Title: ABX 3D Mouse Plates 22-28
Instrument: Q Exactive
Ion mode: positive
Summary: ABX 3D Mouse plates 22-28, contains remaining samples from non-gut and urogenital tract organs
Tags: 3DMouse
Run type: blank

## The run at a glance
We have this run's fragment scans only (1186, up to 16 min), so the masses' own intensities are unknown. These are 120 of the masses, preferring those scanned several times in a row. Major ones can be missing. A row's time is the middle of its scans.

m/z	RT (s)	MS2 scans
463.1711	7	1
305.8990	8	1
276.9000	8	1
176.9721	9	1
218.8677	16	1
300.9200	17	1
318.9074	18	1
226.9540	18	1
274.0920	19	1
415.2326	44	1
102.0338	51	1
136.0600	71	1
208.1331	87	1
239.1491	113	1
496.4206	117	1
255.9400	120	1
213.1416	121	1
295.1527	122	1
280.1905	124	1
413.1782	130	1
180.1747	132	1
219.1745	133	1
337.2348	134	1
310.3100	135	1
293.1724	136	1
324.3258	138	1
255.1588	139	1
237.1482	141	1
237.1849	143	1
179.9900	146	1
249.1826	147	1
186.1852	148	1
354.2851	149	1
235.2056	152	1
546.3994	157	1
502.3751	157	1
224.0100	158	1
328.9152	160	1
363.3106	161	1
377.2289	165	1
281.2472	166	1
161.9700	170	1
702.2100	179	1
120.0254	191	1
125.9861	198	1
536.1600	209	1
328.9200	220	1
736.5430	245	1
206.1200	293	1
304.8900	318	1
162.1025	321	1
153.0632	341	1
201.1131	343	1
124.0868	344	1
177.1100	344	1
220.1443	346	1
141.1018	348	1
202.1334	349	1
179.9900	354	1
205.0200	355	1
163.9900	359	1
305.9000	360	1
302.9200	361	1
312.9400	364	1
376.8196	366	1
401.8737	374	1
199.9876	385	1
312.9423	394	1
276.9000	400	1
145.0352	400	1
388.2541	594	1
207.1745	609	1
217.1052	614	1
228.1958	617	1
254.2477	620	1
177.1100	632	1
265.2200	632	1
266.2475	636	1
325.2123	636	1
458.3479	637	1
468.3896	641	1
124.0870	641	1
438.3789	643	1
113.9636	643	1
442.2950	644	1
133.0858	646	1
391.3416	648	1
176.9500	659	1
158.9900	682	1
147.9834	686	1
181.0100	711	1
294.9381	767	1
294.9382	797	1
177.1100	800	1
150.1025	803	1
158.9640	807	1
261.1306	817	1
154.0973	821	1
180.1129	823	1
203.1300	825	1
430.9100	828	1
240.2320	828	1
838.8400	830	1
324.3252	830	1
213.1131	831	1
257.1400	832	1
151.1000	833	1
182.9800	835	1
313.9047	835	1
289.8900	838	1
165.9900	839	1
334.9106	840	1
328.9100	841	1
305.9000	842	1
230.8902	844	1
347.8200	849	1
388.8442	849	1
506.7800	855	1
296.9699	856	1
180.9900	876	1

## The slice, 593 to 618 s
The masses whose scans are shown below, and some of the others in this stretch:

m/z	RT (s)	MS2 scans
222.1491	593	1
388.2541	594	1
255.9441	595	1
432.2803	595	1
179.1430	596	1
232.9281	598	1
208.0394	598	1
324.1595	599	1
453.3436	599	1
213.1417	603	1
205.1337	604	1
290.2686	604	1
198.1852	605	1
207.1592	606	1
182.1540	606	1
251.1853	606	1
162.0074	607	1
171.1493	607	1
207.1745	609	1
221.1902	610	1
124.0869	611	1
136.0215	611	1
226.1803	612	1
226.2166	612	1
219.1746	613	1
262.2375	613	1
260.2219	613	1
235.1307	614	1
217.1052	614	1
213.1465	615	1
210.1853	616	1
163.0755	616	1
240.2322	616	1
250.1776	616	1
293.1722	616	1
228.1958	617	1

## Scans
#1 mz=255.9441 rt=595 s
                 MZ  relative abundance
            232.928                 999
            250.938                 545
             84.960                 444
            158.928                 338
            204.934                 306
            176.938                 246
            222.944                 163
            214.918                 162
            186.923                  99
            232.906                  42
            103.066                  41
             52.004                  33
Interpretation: Likely inorganic or metal-containing ion. Confidence 0.80.

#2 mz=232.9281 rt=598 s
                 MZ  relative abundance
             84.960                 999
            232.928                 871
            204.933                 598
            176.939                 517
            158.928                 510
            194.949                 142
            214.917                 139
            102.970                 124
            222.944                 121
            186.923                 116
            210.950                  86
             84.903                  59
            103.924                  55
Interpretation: Likely inorganic or metal-containing ion. Confidence 0.80.

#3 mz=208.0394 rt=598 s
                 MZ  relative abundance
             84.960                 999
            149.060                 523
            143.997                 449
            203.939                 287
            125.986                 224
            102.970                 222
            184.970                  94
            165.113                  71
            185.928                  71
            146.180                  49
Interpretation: Likely inorganic or metal-containing ion. Confidence 0.80.

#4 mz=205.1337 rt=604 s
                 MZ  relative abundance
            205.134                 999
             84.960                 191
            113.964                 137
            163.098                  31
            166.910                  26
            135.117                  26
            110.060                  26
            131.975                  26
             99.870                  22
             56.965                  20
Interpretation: Formula: undetermined. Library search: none.

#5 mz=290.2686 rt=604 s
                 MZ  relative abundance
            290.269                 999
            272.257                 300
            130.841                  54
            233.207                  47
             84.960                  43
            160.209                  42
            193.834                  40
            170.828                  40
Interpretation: Tentative composition C16H36NO3+.

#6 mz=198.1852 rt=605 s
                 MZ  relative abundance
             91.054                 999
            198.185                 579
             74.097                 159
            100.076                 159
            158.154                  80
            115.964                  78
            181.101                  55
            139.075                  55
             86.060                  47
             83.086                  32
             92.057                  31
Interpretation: Ion formula C12H24NO+; adduct and structure open. Confidence 0.94.
Peaks:
74.097 C4H12N+
86.060 C4H8NO+
91.054 C7H7+
100.076 C5H10NO+ (loss of C7H14)
158.154 C9H20NO+ (loss of C3H4)
198.185 C12H24NO+ precursor

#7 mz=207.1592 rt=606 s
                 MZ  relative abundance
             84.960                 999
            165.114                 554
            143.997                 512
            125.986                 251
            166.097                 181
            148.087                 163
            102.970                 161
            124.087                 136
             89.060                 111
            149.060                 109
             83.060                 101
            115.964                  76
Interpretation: Tentative composition C10H23O4+. This spectrum alone may not be enough to confirm it. Much of the strong signal is not assigned to this ion.

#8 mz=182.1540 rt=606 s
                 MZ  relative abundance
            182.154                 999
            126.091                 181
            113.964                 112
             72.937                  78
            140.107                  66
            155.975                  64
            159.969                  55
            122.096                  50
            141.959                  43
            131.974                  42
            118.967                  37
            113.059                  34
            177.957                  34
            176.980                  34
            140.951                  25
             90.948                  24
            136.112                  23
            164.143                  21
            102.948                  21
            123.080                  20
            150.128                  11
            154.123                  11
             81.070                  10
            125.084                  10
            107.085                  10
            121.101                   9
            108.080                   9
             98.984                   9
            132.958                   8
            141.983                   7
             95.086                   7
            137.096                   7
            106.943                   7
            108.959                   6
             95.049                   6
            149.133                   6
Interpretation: Likely formula C11H19NO ([M+H]+, ion C11H20NO+).

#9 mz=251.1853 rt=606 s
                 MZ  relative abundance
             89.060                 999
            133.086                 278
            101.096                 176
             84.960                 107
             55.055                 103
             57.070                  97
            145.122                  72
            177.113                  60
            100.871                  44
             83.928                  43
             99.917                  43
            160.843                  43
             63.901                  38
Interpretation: Tetraethyleneglycol monobutyl ether, C12H26O5, [M+H]+, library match (level 2). SMILES CCCCOCCOCCOCCOCCO Regioisomers cannot be ruled out by MS2.
Peaks:
55.055 C4H7+
57.070 C4H9+
89.060 C4H9O2+
101.096 C6H13O+
133.086 C6H13O3+
145.122 C8H17O2+
177.113 C8H17O4+ (loss of C4H10O)

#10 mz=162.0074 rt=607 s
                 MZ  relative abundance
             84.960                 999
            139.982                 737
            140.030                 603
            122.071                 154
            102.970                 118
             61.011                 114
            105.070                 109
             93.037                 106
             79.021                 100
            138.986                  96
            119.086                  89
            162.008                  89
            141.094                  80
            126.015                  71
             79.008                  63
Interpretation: Likely inorganic or metal-containing ion. Confidence 0.80.

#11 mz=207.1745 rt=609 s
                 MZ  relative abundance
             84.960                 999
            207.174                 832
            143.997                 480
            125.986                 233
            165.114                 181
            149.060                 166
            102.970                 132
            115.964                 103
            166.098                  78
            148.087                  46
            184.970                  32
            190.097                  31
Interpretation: Tentative composition C14H23O+. This spectrum alone may not be enough to confirm it. Much of the strong signal is not assigned to this ion.

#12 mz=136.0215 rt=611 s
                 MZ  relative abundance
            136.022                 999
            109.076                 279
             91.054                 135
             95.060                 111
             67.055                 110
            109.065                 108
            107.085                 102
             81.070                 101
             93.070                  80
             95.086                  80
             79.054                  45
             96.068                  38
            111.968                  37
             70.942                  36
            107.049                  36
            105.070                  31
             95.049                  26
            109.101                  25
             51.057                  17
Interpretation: Formula: undetermined. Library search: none.

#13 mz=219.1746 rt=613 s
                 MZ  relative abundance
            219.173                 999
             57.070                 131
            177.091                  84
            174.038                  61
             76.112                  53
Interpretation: Likely formula C15H22O ([M+H]+, ion C15H23O+).

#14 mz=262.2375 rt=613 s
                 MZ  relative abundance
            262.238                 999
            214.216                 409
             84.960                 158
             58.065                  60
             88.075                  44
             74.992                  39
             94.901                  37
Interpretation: Tentative composition C14H32NO3+. Confidence 0.59.
Peaks:
58.065 C3H8N+
88.075 C4H10NO+
214.216 C13H28NO+ (loss of CH4O2)
262.238 C14H32NO3+ precursor

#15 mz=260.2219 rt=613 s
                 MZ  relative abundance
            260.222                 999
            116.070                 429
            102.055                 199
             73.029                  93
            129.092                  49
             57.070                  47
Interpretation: Tentatively CCCCCCCCCCNC(C(=O)O)C(C)O or a related isomer (C14H29NO3, [M+H]+). Confidence 0.60.
Peaks:
57.070 C4H9+
73.029 C3H5O2+
102.055 C4H8NO2+
116.070 C5H10NO2+
260.222 C14H30NO3+ precursor
Chance of each structure for C14H29NO3 [M+H]+:
CCCCCCCCCCNC(C(=O)O)C(C)O 19%
CCCCCCCCC(C)NC(C(=O)O)C(C)O 5%
other 76%

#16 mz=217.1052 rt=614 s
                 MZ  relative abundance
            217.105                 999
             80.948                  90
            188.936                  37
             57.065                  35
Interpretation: Likely inorganic or metal-containing ion. This scan alone may not settle the call. Confidence 0.78.

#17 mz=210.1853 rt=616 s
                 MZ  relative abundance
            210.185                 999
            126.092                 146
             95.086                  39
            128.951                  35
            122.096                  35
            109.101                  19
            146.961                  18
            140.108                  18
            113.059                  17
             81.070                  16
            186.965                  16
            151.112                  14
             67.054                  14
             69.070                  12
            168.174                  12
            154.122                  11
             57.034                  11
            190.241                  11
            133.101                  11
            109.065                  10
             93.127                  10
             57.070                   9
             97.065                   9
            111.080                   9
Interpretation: Ion formula C13H24NO+; adduct and structure open. Confidence 0.96.
Peaks:
57.034 C3H5O+
57.070 C4H9+
67.054 C5H7+
69.070 C5H9+
81.070 C6H9+
95.086 C7H11+
97.065 C6H9O+
109.065 C7H9O+
109.101 C8H13+
111.080 C7H11O+ (loss of C6H13N)
122.096 C8H12N+ (loss of C5H12O)
126.092 C7H12NO+ (loss of C6H12)
133.101 C10H13+
140.108 C8H14NO+ (loss of C5H10)
151.112 C10H15O+ (loss of C3H9N)
154.122 C9H16NO+ (loss of C4H8)
168.174 C11H22N+ (loss of C2H2O)
210.185 C13H24NO+ precursor
Chance of each structure for C13H23NO [M+H]+:
N-prop-2-ynyldecanamide, C#CCNC(=O)CCCCCCCCC 10%
SW-B, CCCCC(C)C=C(C)C=C(C)C(N)=O 5%
other 85%

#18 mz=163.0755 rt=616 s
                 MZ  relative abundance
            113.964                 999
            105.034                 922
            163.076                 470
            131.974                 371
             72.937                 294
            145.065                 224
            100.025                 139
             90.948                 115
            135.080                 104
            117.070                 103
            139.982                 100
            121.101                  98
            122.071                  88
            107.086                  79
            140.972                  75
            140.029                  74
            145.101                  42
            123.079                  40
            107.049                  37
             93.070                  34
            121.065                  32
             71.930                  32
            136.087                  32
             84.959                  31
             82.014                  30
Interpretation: Ion formula C10H11O2+; adduct and structure open.

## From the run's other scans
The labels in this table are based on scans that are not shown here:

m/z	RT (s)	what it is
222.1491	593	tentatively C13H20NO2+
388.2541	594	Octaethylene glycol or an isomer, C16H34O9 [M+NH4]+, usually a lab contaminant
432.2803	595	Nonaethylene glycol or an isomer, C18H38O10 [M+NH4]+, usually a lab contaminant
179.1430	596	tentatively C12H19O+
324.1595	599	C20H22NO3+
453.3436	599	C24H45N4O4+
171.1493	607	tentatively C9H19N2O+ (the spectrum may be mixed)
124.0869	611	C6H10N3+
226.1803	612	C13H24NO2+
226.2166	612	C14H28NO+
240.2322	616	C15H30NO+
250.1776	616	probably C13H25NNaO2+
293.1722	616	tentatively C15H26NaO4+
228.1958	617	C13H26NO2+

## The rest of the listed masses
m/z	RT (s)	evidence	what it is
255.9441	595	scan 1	probably an inorganic or metal-containing ion
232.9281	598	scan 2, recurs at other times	probably an inorganic or metal-containing ion (perhaps background, or a peak's tail)
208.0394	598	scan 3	probably an inorganic or metal-containing ion
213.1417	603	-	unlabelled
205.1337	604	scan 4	unlabelled
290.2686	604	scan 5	tentatively C16H36NO3+
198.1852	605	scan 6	C12H24NO+
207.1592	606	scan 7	tentatively C10H23O4+ (the spectrum may be mixed)
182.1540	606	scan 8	probably C11H19NO [M+H]+
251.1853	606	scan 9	putatively Tetraethyleneglycol monobutyl ether, C12H26O5 [M+H]+, usually a lab contaminant
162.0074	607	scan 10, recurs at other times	probably an inorganic or metal-containing ion (perhaps background, or a peak's tail)
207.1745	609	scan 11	tentatively C14H23O+ (the spectrum may be mixed)
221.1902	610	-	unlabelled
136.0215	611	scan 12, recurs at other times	unlabelled (perhaps background, or a peak's tail)
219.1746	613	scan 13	probably C15H22O [M+H]+
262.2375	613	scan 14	tentatively C14H32NO3+
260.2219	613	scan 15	tentatively CCCCCCCCCCNC(C(=O)O)C(C)O or an isomer, C14H29NO3 [M+H]+
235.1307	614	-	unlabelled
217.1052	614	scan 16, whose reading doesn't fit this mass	unlabelled
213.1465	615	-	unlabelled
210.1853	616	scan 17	C13H24NO+
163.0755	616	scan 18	probably C10H11O2+